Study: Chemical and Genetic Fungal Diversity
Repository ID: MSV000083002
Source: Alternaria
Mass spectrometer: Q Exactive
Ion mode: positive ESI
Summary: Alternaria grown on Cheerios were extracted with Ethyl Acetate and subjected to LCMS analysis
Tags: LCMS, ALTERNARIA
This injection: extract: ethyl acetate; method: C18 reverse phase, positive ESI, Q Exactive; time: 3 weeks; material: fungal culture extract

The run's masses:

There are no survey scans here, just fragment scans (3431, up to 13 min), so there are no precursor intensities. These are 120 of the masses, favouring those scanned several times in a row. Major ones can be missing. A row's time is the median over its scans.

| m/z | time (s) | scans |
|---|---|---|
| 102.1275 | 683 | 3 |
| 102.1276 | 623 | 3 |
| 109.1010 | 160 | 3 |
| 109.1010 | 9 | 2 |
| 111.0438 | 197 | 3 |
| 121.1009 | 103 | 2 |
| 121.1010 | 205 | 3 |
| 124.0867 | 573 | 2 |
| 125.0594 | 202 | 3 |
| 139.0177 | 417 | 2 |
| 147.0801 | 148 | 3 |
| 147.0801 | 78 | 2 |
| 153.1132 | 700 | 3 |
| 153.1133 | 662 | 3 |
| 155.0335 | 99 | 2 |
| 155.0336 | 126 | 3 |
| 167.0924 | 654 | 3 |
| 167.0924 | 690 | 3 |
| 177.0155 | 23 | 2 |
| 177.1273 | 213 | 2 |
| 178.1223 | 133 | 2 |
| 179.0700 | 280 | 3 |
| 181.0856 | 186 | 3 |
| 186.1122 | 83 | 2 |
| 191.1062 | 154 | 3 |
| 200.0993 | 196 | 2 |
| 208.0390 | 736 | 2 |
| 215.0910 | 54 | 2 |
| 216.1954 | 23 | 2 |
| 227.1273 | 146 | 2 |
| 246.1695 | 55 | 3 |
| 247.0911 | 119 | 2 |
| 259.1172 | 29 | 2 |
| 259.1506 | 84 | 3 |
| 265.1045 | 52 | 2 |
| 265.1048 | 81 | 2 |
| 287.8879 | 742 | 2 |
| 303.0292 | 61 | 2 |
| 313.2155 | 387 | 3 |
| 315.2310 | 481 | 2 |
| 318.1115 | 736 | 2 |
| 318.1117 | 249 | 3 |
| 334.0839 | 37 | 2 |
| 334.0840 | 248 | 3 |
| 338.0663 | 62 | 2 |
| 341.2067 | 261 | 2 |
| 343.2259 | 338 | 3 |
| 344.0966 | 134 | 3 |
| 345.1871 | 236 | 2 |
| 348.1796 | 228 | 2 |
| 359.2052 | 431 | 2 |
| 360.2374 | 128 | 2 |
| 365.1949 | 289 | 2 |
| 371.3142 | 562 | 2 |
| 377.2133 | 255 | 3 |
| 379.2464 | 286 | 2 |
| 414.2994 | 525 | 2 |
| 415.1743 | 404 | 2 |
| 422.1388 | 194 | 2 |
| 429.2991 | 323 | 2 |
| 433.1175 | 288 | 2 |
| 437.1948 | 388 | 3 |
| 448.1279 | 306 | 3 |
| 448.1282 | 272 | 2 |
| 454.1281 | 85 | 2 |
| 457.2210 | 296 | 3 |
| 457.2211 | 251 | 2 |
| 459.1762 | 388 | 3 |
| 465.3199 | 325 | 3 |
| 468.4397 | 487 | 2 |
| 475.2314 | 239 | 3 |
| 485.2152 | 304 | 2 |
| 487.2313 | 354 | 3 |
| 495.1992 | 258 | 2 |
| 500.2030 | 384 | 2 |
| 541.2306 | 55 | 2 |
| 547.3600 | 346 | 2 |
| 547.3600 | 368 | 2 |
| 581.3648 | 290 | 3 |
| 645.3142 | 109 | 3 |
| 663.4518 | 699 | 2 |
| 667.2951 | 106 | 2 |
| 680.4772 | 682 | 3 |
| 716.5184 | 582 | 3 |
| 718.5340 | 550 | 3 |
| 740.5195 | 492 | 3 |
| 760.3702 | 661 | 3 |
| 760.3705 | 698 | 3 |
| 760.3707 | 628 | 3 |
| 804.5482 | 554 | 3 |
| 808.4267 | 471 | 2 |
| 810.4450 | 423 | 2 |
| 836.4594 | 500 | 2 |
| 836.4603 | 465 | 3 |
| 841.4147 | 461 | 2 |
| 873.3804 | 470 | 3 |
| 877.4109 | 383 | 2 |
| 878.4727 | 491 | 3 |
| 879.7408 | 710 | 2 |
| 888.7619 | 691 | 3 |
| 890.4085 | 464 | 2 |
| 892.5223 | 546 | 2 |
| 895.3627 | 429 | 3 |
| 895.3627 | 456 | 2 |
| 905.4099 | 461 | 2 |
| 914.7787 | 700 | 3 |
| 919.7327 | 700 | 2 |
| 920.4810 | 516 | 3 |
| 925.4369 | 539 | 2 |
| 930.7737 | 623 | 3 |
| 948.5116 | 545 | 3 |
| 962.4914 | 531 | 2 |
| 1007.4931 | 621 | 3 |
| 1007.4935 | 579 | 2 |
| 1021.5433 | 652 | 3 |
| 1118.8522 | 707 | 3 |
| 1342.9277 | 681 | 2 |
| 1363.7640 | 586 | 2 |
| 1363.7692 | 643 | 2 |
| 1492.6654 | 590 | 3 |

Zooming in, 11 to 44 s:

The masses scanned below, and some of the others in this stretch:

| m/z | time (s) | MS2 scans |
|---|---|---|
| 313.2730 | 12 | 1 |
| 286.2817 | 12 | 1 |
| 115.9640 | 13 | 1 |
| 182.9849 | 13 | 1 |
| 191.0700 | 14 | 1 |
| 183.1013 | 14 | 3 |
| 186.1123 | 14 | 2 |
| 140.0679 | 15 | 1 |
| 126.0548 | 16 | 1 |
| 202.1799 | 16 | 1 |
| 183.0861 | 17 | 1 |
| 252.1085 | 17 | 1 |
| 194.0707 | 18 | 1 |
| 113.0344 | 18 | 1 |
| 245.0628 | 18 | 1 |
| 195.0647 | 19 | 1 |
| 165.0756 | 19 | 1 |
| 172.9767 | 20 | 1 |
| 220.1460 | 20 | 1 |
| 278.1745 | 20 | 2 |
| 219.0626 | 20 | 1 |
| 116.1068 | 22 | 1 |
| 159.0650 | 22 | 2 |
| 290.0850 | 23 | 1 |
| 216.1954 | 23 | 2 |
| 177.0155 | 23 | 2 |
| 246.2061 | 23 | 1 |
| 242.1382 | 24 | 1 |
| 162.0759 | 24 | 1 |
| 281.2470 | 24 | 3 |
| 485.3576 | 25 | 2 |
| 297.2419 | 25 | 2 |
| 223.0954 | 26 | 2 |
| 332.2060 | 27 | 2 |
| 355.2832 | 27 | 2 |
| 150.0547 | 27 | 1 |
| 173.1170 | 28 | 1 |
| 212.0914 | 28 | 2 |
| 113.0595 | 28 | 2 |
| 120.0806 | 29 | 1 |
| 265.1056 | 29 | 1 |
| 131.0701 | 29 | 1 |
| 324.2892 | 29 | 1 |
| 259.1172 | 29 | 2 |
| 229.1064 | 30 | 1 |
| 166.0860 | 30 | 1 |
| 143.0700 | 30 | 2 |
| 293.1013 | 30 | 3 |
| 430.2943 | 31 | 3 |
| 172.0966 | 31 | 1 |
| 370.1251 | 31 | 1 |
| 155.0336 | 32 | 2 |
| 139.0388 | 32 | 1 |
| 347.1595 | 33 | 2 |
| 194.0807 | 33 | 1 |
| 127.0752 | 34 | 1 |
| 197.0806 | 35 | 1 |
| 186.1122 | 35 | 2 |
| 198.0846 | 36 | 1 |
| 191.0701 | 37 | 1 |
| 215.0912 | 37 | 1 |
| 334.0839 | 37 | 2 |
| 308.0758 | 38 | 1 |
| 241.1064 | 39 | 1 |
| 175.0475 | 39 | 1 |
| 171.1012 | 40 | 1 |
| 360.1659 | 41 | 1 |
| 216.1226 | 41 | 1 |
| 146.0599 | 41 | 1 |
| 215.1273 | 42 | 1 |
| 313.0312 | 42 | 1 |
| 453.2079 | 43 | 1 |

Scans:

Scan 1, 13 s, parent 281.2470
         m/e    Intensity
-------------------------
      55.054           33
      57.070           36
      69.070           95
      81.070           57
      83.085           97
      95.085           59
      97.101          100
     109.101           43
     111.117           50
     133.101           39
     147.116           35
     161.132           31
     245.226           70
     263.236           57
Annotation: Composition C18H33O2+; not identified further.
Assigned peaks:
- m/z 263.236 C18H31O+ loss of H2O
- m/z 245.226 C18H29+ loss of 2 H2O
- m/z 147.116 C11H15+
- m/z 133.101 C10H13+
- m/z 111.117 C8H15+
- m/z 109.101 C8H13+
- m/z 97.101 C7H13+
- m/z 95.085 C7H11+
- m/z 83.085 C6H11+
- m/z 81.070 C6H9+
- m/z 69.070 C5H9+
- m/z 57.070 C4H9+
- m/z 55.054 C4H7+

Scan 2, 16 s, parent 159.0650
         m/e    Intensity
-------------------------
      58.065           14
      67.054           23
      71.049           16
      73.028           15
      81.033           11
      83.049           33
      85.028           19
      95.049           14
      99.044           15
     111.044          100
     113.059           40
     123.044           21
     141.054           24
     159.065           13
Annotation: C7H11O4+; most likely C7H10O4 as [M+H]+. No structure assigned.
Assigned peaks:
- m/z 159.065 precursor
- m/z 141.054 C7H9O3+ loss of H2O
- m/z 123.044 C7H7O2+ loss of 2 H2O
- m/z 113.059 C6H9O2+ loss of CH2O2
- m/z 111.044 C6H7O2+ loss of CH4O2
- m/z 99.044 C5H7O2+ loss of C2H4O2
- m/z 95.049 C6H7O+ loss of CH2O2 + H2O
- m/z 85.028 C4H5O2+ loss of C3H6O2
- m/z 83.049 C5H7O+ loss of C2H4O3
- m/z 81.033 C5H5O+ loss of C2H6O3
- m/z 73.028 C3H5O2+ loss of C4H6O2
- m/z 71.049 C4H7O+ loss of C3H4O3
- m/z 67.054 C5H7+ loss of C2H4O4

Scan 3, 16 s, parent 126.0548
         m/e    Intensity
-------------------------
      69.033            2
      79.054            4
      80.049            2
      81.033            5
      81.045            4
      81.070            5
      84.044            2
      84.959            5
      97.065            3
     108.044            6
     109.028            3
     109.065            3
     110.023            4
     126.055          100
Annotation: C6H8NO2+; most likely C6H7NO2 as [M+H]+. No structure assigned.
Assigned peaks:
- m/z 126.055 precursor
- m/z 110.023 C5H4NO2+ loss of CH4
- m/z 109.028 C6H5O2+ loss of NH3
- m/z 108.044 C6H6NO+ loss of H2O
- m/z 84.044 C4H6NO+ loss of C2H2O
- m/z 81.033 C5H5O+ loss of CH3NO
- m/z 80.049 C5H6N+ loss of CH2O2
- m/z 69.033 C4H5O+ loss of C2H3NO

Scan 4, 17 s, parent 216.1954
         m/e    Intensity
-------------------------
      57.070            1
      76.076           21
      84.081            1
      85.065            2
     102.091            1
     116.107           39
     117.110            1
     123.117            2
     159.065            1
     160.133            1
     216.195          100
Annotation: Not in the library, but it fragments like 4-Hydroxy-1-(2-hydroxyethyl)-2,2,6,6-tetramethylpiperidine (CC1(C)CC(O)CC(C)(C)N1CCO) offset by +14.0157 = +CH2. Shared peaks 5, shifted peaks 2. So [M+H]+ of C12H25NO2. The scaffold is a hypothesis.
Assigned peaks:
- m/z 216.195 precursor
- m/z 123.117 C9H15+
- m/z 116.107 C6H14NO+
- m/z 102.091 C5H12NO+
- m/z 85.065 C5H9O+
- m/z 84.081 C5H10N+
- m/z 76.076 C3H10NO+
- m/z 57.070 C4H9+

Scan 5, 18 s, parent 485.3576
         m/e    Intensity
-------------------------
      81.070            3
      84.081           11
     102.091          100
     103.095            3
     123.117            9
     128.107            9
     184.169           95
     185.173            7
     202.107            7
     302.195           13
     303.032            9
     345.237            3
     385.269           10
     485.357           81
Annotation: C26H49N2O6+; most likely C26H48N2O6 as [M+H]+. No structure assigned. Class: Piperidines.
Assigned peaks:
- m/z 485.357 precursor
- m/z 385.269 C20H37N2O5+
- m/z 302.195 C15H28NO5+
- m/z 202.107 C9H16NO4+
- m/z 184.169 C11H22NO+
- m/z 128.107 C7H14NO+
- m/z 123.117 C9H15+
- m/z 102.091 C5H12NO+
- m/z 84.081 C5H10N+
Possible structures for C26H48N2O6 [M+H]+ (probability):
- 49% CC1(C)CC(OC(=O)CCC(=O)OC2CC(C)(C)N(CCO)C(C)(C)C2)CC(C)(C)N1CCO
- 5% CCON1C(C)(C)CC(OC(=O)CCC(=O)OC2CC(C)(C)N(OCC)C(C)(C)C2)CC1(C)C
- 46% not listed

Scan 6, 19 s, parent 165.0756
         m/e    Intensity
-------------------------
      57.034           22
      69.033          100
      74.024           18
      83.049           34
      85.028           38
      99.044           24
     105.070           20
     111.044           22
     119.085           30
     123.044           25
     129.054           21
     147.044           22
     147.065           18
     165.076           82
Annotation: Composition C6H13O5+; not identified further.
Assigned peaks:
- m/z 165.076 precursor
- m/z 147.065 C6H11O4+ loss of H2O
- m/z 129.054 C6H9O3+ loss of 2 H2O
- m/z 111.044 C6H7O2+ loss of 3 H2O
- m/z 99.044 C5H7O2+
- m/z 85.028 C4H5O2+
- m/z 83.049 C5H7O+
- m/z 69.033 C4H5O+
- m/z 57.034 C3H5O+

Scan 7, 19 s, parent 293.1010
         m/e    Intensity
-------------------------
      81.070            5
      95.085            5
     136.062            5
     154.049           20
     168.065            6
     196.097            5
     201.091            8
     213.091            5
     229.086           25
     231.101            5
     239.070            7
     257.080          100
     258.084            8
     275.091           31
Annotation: Tentative: Altenuene (C15H16O6, [M+H]+), COc1cc(O)c2c(c1)C1=CC(O)C(O)CC1(C)OC2=O, or a close isomer.
Assigned peaks:
- m/z 275.091 C15H15O5+ loss of H2O
- m/z 257.080 C15H13O4+ loss of 2 H2O
- m/z 239.070 C15H11O3+ loss of 3 H2O
- m/z 231.101 C14H15O3+ loss of CH2O3
- m/z 229.086 C14H13O3+ loss of CH2O2 + H2O
- m/z 213.091 C14H13O2+ loss of CH4O4
- m/z 201.091 C13H13O2+ loss of C2H4O4

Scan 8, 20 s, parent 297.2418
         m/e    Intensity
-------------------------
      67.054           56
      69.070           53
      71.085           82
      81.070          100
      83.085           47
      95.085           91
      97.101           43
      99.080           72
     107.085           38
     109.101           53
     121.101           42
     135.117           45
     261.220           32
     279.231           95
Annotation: Composition C18H33O3+; not identified further.
Assigned peaks:
- m/z 279.231 C18H31O2+ loss of H2O
- m/z 261.220 C18H29O+ loss of 2 H2O
- m/z 135.117 C10H15+
- m/z 109.101 C8H13+
- m/z 107.085 C8H11+
- m/z 99.080 C6H11O+
- m/z 97.101 C7H13+
- m/z 95.085 C7H11+
- m/z 83.085 C6H11+
- m/z 81.070 C6H9+
- m/z 71.085 C5H11+
- m/z 69.070 C5H9+
- m/z 67.054 C5H7+

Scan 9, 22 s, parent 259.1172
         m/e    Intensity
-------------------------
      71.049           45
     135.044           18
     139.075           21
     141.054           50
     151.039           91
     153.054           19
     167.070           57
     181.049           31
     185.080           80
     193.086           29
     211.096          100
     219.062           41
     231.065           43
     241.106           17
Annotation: Composition C12H19O6+; not identified further.
Assigned peaks:
- m/z 241.106 C12H17O5+ loss of H2O
- m/z 211.096 C11H15O4+ loss of CH4O2
- m/z 193.086 C11H13O3+
- m/z 185.080 C9H13O4+ loss of C3H6O2
- m/z 181.049 C9H9O4+
- m/z 167.070 C9H11O3+ loss of C3H8O3
- m/z 153.054 C8H9O3+
- m/z 141.054 C7H9O3+
- m/z 139.075 C8H11O2+
- m/z 135.044 C8H7O2+
- m/z 71.049 C4H7O+

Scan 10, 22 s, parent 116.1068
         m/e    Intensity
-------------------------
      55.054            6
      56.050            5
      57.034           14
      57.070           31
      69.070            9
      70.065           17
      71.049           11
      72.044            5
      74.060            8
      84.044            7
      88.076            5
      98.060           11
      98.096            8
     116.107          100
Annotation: Composition C6H14NO+; not identified further.
Assigned peaks:
- m/z 116.107 precursor
- m/z 98.096 C6H12N+ loss of H2O
- m/z 88.076 C4H10NO+ loss of C2H4
- m/z 74.060 C3H8NO+ loss of C3H6
- m/z 72.044 C3H6NO+ loss of C3H8
- m/z 71.049 C4H7O+ loss of C2H7N
- m/z 70.065 C4H8N+ loss of C2H6O
- m/z 69.070 C5H9+ loss of CH5NO
- m/z 57.070 C4H9+ loss of C2H5NO
- m/z 57.034 C3H5O+ loss of C3H9N
- m/z 56.050 C3H6N+ loss of C3H8O
- m/z 55.054 C4H7+ loss of C2H7NO

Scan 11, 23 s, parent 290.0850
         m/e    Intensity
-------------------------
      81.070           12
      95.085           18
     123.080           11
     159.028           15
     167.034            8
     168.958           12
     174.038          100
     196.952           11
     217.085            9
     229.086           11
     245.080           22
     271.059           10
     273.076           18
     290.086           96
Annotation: C10H13N5NaO4+; most likely C10H13N5O4 as [M+Na]+. No structure assigned.
Assigned peaks:
- m/z 290.086 precursor
- m/z 174.038 C5H5N5NaO+
- m/z 159.028 C5H4N4NaO+
- m/z 95.085 C7H11+
- m/z 81.070 C6H9+

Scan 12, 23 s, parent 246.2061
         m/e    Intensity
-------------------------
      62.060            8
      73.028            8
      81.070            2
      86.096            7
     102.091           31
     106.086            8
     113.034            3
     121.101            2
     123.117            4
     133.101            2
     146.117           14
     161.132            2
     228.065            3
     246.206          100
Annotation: Composition C13H28NO3+; not identified further.
Assigned peaks:
- m/z 246.206 precursor
- m/z 161.132 C12H17+
- m/z 146.117 C7H16NO2+
- m/z 133.101 C10H13+
- m/z 123.117 C9H15+
- m/z 106.086 C4H12NO2+
- m/z 102.091 C5H12NO+
- m/z 86.096 C5H12N+
- m/z 81.070 C6H9+
- m/z 73.028 C3H5O2+
- m/z 62.060 C2H8NO+

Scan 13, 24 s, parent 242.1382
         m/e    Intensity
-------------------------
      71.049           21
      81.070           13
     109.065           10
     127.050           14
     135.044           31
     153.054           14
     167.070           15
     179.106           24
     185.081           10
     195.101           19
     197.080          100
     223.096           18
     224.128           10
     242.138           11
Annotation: C12H20NO4+; most likely C12H16O4 as [M+NH4]+. No structure assigned.
Assigned peaks:
- m/z 242.138 precursor
- m/z 224.128 C12H18NO3+ loss of H2O
- m/z 197.080 C10H13O4+ loss of C2H7N
- m/z 195.101 C11H15O3+ loss of CH5NO
- m/z 185.081 C9H13O4+ loss of C3H7N
- m/z 179.106 C11H15O2+ loss of CH5NO2
- m/z 167.070 C9H11O3+ loss of C3H9NO
- m/z 153.054 C8H9O3+ loss of C4H11NO
- m/z 109.065 C7H9O+
- m/z 81.070 C6H9+
- m/z 71.049 C4H7O+

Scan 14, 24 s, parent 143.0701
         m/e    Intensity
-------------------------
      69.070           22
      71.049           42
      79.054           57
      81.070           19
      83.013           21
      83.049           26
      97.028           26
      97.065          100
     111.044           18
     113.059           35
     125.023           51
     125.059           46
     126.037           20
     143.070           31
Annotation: C7H11O3+; most likely C7H10O3 as [M+H]+. No structure assigned.
Assigned peaks:
- m/z 143.070 precursor
- m/z 125.059 C7H9O2+ loss of H2O
- m/z 113.059 C6H9O2+ loss of CH2O
- m/z 111.044 C6H7O2+ loss of CH4O
- m/z 97.065 C6H9O+ loss of CH2O2
- m/z 97.028 C5H5O2+ loss of C2H6O
- m/z 83.049 C5H7O+ loss of C2H4O2
- m/z 83.013 C4H3O2+ loss of C3H8O
- m/z 81.070 C6H9+ loss of CH2O3
- m/z 79.054 C6H7+ loss of CH2O2 + H2O
- m/z 71.049 C4H7O+ loss of C3H4O2
- m/z 69.070 C5H9+ loss of C2H2O3

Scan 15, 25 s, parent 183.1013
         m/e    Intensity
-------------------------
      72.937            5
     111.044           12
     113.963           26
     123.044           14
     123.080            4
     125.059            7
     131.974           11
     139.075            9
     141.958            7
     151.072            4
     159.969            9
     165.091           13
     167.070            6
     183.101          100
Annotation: C10H15O3+; most likely C10H14O3 as [M+H]+. No structure assigned.
Assigned peaks:
- m/z 183.101 precursor
- m/z 167.070 C9H11O3+ loss of CH4
- m/z 165.091 C10H13O2+ loss of H2O
- m/z 139.075 C8H11O2+ loss of C2H4O
- m/z 125.059 C7H9O2+ loss of C3H6O
- m/z 123.080 C8H11O+ loss of C2H4O2
- m/z 123.044 C7H7O2+ loss of C3H8O
- m/z 111.044 C6H7O2+ loss of C4H8O

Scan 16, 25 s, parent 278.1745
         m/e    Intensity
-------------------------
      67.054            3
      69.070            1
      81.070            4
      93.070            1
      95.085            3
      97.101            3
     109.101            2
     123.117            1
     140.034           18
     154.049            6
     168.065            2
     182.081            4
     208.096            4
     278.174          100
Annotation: C16H24NO3+; most likely C16H23NO3 as [M+H]+. No structure assigned.
Assigned peaks:
- m/z 278.174 precursor
- m/z 208.096 C11H14NO3+ loss of C5H10
- m/z 182.081 C9H12NO3+ loss of C7H12
- m/z 168.065 C8H10NO3+
- m/z 154.049 C7H8NO3+
- m/z 140.034 C6H6NO3+
- m/z 123.117 C9H15+
- m/z 109.101 C8H13+
- m/z 97.101 C7H13+
- m/z 95.085 C7H11+
- m/z 93.070 C7H9+
- m/z 81.070 C6H9+
- m/z 69.070 C5H9+
- m/z 67.054 C5H7+
Possible structures for C16H23NO3 [M+H]+ (probability):
- 33% Cordypyridone B, C=CC1(C)CC(C)CC(C)C1c1c(O)ccn(O)c1=O
- 16% CC1CC(C)C2c3c(ccn(O)c3=O)OC(C)C2(C)C1
- 12% C=CCC1CC(C)CC(C)C1c1c(O)ccn(O)c1=O
- 10% Hypocrellutin A, CC1CC(C)C2c3c(ccn(O)c3=O)OC(C)(C1)C2C
- 29% not listed

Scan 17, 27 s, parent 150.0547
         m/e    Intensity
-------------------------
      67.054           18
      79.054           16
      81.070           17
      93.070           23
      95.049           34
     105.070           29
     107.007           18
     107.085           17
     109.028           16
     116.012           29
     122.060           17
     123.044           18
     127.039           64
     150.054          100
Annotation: Composition C8H8NO2+; not identified further. This scan alone may not settle the call.

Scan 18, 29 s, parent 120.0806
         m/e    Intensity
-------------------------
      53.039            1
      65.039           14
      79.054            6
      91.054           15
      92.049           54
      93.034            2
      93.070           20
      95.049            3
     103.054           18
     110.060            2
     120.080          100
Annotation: Composition C8H10N+; not identified further.
Assigned peaks:
- m/z 120.080 precursor
- m/z 103.054 C8H7+ loss of NH3
- m/z 93.070 C7H9+ loss of HCN
- m/z 92.049 C6H6N+ loss of C2H4
- m/z 91.054 C7H7+ loss of CH3N
- m/z 79.054 C6H7+ loss of C2H3N
- m/z 65.039 C5H5+ loss of C3H5N

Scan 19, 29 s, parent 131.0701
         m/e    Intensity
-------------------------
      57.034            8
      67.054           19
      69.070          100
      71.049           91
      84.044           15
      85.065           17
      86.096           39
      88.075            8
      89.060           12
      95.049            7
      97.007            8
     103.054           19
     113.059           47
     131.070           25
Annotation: Losses from the precursor: H2O to 113.059, CH2O2 to 85.065, C2H4O2 to 71.049, CH2O2 + H2O to 67.054. Low-mass fragments fit 113.059 C6H9O2+, 89.060 C4H9O2+, 85.065 C5H9O+, 84.044 C4H6NO+, 71.049 C4H7O+, 69.070 C5H9+, 67.054 C5H7+, 57.034 C3H5O+.

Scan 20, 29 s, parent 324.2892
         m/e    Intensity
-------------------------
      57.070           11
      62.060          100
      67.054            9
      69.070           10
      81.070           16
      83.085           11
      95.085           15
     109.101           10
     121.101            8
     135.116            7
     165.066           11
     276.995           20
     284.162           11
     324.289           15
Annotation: NAE 18:2, C20H37NO2, [M+H]+; N-acylethanolamine by its class-specific fragments. Double-bond position and branching are not determined.
Assigned peaks:
- m/z 324.289 precursor
- m/z 135.116 C10H15+
- m/z 109.101 C8H13+
- m/z 95.085 C7H11+
- m/z 83.085 C6H11+
- m/z 81.070 C6H9+
- m/z 69.070 C5H9+
- m/z 67.054 C5H7+
- m/z 62.060 C2H8NO+
- m/z 57.070 C4H9+

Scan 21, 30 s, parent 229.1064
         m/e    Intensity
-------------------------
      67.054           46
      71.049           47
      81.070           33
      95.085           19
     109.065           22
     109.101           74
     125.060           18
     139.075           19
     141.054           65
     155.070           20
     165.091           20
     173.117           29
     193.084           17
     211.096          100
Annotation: Formula C11H16O5 ([M+H]+), rings plus double bonds: 4. No structure assigned.
Assigned peaks:
- m/z 211.096 C11H15O4+ loss of H2O
- m/z 173.117 C9H17O3+ loss of C2O2
- m/z 165.091 C10H13O2+ loss of CH2O2 + H2O
- m/z 155.070 C8H11O3+ loss of C3H6O2
- m/z 141.054 C7H9O3+ loss of C4H8O2
- m/z 139.075 C8H11O2+ loss of C3H6O3
- m/z 125.060 C7H9O2+
- m/z 109.101 C8H13+
- m/z 109.065 C7H9O+
- m/z 95.085 C7H11+
- m/z 81.070 C6H9+
- m/z 71.049 C4H7O+
- m/z 67.054 C5H7+

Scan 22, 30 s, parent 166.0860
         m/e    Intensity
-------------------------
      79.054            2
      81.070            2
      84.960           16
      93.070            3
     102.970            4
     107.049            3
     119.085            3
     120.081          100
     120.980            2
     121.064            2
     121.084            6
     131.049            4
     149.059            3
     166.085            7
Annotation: Tentative: Phenylalanine (C9H11NO2, [M+H]+), NC(Cc1ccccc1)C(=O)O, or a close isomer.
Assigned peaks:
- m/z 166.085 precursor
- m/z 149.059 C9H9O2+ loss of NH3
- m/z 131.049 C9H7O+ loss of H2O + NH3
- m/z 120.081 C8H10N+ loss of CH2O2
- m/z 107.049 C7H7O+ loss of C2H5NO
- m/z 93.070 C7H9+ loss of C2H3NO2
- m/z 79.054 C6H7+ loss of C3H5NO2

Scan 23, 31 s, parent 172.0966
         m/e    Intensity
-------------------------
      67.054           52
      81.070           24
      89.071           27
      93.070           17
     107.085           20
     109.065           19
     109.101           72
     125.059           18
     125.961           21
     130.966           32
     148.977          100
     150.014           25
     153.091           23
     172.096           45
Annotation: Tentative composition C8H14NO3+.

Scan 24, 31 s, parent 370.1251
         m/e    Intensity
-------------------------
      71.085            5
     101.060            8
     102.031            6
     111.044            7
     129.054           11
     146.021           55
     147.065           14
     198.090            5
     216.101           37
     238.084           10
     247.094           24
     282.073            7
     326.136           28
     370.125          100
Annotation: Tentative composition C18H21NNaO6+. Another ion of the same compound would help confirm this.
Assigned peaks:
- m/z 370.125 precursor
- m/z 326.136 C17H21NNaO4+ loss of CO2
- m/z 282.073 C14H13NNaO4+ loss of C4H8O2
- m/z 247.094 C12H16NaO4+
- m/z 238.084 C13H13NNaO2+
- m/z 216.101 C13H14NO2+
- m/z 198.090 C13H12NO+
- m/z 147.065 C6H11O4+
- m/z 146.021 C6H5NNaO2+
- m/z 129.054 C6H9O3+
- m/z 111.044 C6H7O2+
- m/z 102.031 C5H5NNa+
- m/z 101.060 C5H9O2+
- m/z 71.085 C5H11+

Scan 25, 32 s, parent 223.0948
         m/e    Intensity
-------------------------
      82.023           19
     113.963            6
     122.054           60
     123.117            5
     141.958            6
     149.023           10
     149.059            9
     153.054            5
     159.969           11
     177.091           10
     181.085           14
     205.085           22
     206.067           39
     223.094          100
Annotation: Losses from the precursor: H2O to 205.085, C2H2O to 181.085, CH2O2 to 177.091. Low-mass fragments fit 153.054 C8H9O3+, 123.117 C9H15+.

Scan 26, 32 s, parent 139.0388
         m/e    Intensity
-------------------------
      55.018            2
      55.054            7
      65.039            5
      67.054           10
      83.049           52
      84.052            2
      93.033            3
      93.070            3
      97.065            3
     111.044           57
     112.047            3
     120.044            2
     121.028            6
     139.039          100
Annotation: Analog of Hydroquinone (Oc1ccc(O)cc1); mass difference +27.9949, +CO. 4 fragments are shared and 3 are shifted. That gives C7H6O3 ([M+H]+). The scaffold is a hypothesis.
Assigned peaks:
- m/z 139.039 precursor
- m/z 111.044 C6H7O2+ loss of CO
- m/z 93.033 C6H5O+ loss of CH2O2
- m/z 83.049 C5H7O+ loss of C2O2
- m/z 67.054 C5H7+ loss of C2O3
- m/z 65.039 C5H5+ loss of C2H2O3
- m/z 55.054 C4H7+ loss of C3O3
- m/z 55.018 C3H3O+ loss of C4H4O2

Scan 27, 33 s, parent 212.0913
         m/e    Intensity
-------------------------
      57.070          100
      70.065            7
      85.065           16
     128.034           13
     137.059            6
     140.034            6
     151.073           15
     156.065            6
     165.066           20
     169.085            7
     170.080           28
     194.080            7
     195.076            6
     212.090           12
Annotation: Tentative composition C10H14NO4+.
Assigned peaks:
- m/z 212.090 precursor
- m/z 194.080 C10H12NO3+ loss of H2O
- m/z 170.080 C8H12NO3+ loss of C2H2O
- m/z 169.085 C9H13O3+ loss of HNCO
- m/z 156.065 C7H10NO3+ loss of C3H4O
- m/z 140.034 C6H6NO3+ loss of C4H8O
- m/z 137.059 C8H9O2+ loss of C2H5NO2
- m/z 128.034 C5H6NO3+ loss of C5H8O
- m/z 85.065 C5H9O+
- m/z 70.065 C4H8N+
- m/z 57.070 C4H9+

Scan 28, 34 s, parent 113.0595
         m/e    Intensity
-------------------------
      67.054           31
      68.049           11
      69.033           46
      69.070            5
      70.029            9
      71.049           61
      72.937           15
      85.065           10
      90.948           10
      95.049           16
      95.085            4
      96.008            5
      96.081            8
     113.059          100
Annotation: Composition C6H9O2+; not identified further.
Assigned peaks:
- m/z 113.059 precursor
- m/z 95.049 C6H7O+ loss of H2O
- m/z 85.065 C5H9O+ loss of CO
- m/z 71.049 C4H7O+ loss of C2H2O
- m/z 69.070 C5H9+ loss of CO2
- m/z 69.033 C4H5O+ loss of C2H4O
- m/z 67.054 C5H7+ loss of CH2O2
Possible structures for C6H10O3 [M+H-H2O]+ (probability):
- 14% (Hydroxyethyl)methacrylate, C=C(C)C(=O)OCCO
- 86% not listed

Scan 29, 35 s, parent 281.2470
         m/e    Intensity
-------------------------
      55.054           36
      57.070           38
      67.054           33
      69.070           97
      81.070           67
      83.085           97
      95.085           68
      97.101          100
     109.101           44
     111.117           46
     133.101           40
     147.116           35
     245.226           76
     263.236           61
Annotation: Composition C18H33O2+; not identified further.
Assigned peaks:
- m/z 263.236 C18H31O+ loss of H2O
- m/z 245.226 C18H29+ loss of 2 H2O
- m/z 147.116 C11H15+
- m/z 133.101 C10H13+
- m/z 111.117 C8H15+
- m/z 109.101 C8H13+
- m/z 97.101 C7H13+
- m/z 95.085 C7H11+
- m/z 83.085 C6H11+
- m/z 81.070 C6H9+
- m/z 69.070 C5H9+
- m/z 67.054 C5H7+
- m/z 57.070 C4H9+
- m/z 55.054 C4H7+

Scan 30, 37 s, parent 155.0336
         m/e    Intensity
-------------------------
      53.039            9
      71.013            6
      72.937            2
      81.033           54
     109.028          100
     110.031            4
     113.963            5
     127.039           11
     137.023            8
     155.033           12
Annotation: Composition C7H7O4+; not identified further.
Assigned peaks:
- m/z 155.033 precursor
- m/z 137.023 C7H5O3+ loss of H2O
- m/z 127.039 C6H7O3+ loss of CO
- m/z 109.028 C6H5O2+ loss of CH2O2
- m/z 81.033 C5H5O+ loss of C2H2O3
- m/z 71.013 C3H3O2+ loss of C4H4O2
- m/z 53.039 C4H5+

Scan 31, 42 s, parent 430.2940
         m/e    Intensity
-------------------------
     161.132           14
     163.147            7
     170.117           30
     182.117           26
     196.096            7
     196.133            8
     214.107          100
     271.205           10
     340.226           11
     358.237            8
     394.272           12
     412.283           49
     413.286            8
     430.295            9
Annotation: Level 2: C26H39NO4 | [M+H]+ | CCC(C)c1c(O)c(C(=O)C2C3C(C)CC(C)CC3C=CC2C2(C)OC2C)c(O)n1C Isomers are not excluded.
Assigned peaks:
- m/z 430.295 precursor
- m/z 412.283 C26H38NO3+ loss of H2O
- m/z 394.272 C26H36NO2+ loss of 2 H2O
- m/z 358.237 C22H32NO3+ (piece *C1C=CC2CC(C)CC(C)C2C1C(=O)c1c(O)c(C(C)CC)n(C)c1O)
- m/z 340.226 C22H30NO2+ loss of C4H10O2
- m/z 214.107 C10H16NO4+
- m/z 196.133 C11H18NO2+
- m/z 196.096 C10H14NO3+ (piece *C(=O)c1c(O)c(C(C)CC)n(C)c1O)
- m/z 182.117 C10H16NO2+
- m/z 170.117 C9H16NO2+ (piece *c1c(O)c(C(C)CC)n(C)c1O)
- m/z 163.147 C12H19+
- m/z 161.132 C12H17+

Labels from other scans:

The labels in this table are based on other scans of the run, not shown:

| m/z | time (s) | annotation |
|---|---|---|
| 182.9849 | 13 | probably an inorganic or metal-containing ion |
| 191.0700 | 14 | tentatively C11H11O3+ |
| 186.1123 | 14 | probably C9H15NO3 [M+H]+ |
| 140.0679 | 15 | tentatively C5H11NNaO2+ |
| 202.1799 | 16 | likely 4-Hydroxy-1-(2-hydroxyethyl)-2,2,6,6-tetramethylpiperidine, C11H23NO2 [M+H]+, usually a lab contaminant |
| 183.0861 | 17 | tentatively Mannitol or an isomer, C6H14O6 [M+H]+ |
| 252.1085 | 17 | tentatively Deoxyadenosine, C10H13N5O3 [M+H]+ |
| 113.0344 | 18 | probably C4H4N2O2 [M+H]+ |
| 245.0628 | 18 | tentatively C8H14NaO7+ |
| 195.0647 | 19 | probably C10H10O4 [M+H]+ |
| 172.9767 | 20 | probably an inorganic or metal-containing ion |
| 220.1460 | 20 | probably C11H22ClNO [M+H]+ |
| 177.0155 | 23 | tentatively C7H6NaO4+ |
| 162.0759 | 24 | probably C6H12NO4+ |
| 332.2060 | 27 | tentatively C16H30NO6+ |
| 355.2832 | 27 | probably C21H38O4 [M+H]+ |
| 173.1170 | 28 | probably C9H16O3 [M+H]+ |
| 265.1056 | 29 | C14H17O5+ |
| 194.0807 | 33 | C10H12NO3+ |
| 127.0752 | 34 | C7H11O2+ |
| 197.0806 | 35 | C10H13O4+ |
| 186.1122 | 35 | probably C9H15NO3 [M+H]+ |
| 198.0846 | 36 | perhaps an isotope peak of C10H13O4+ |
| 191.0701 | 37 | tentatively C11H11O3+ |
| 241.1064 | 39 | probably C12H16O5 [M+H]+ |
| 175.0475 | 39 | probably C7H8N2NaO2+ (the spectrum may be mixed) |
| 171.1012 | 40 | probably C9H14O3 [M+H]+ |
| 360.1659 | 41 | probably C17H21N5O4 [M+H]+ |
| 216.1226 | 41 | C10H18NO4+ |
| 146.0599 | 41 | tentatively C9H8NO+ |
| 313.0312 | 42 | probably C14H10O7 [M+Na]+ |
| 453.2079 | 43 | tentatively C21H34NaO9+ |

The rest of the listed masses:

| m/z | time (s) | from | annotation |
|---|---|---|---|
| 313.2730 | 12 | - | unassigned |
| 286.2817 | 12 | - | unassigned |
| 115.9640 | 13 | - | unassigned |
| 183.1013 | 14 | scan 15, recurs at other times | probably C10H14O3 [M+H]+ (perhaps background, or a peak's tail) |
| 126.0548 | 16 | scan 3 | probably C6H7NO2 [M+H]+ |
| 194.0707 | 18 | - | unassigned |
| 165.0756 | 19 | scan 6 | C6H13O5+ |
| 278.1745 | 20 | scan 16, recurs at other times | probably C16H23NO3 [M+H]+ (perhaps background, or a peak's tail) |
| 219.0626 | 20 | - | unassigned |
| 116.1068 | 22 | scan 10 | C6H14NO+ |
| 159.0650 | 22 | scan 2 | probably C7H10O4 [M+H]+ |
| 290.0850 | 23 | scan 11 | probably C10H13N5O4 [M+Na]+ |
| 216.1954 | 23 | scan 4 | probably C12H25NO2 [M+H]+ |
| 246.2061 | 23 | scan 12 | C13H28NO3+ |
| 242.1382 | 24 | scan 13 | probably C12H16O4 [M+NH4]+ |
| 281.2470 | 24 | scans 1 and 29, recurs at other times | C18H33O2+ (perhaps background, or a peak's tail) |
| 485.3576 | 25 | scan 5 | probably C26H48N2O6 [M+H]+ |
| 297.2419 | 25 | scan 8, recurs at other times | C18H33O3+ (perhaps background, or a peak's tail) |
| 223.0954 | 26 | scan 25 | unassigned |
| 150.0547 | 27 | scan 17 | probably C8H8NO2+ |
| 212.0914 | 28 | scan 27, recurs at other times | tentatively C10H14NO4+ (perhaps background, or a peak's tail) |
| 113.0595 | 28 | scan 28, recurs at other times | C6H9O2+ (perhaps background, or a peak's tail) |
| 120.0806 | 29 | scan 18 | C8H10N+ |
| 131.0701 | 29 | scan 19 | unassigned |
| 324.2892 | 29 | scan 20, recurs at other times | NAE 18:2, C20H37NO2 [M+H]+ (perhaps background, or a peak's tail) |
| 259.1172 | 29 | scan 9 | C12H19O6+ |
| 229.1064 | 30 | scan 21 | probably C11H16O5 [M+H]+ |
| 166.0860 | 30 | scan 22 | tentatively Phenylalanine or an isomer, C9H11NO2 [M+H]+ |
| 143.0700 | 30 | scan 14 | probably C7H10O3 [M+H]+ |
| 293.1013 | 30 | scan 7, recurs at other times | tentatively Altenuene or an isomer, C15H16O6 [M+H]+ (perhaps background, or a peak's tail) |
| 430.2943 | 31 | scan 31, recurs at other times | putatively CCC(C)c1c(O)c(C(=O)C2C3C(C)CC(C)CC3C=CC2C2(C)OC2C)c(O)n1C, C26H39NO4 [M+H]+ (perhaps background, or a peak's tail) |
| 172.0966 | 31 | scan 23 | tentatively C8H14NO3+ |
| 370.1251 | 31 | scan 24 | tentatively C18H21NNaO6+ |
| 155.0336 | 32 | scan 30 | C7H7O4+ |
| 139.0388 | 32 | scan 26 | probably C7H6O3 [M+H]+ |
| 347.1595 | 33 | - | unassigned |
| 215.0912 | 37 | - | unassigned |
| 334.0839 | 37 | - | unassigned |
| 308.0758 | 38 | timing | probably [M+NH4]+ of the molecule that gives 313.0312 (C14H10O7) |
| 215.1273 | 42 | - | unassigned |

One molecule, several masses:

- At 42 s, 2 masses probably come from one molecule, C14H10O7: 313.0312 [M+Na]+ and 308.0758 [M+NH4]+.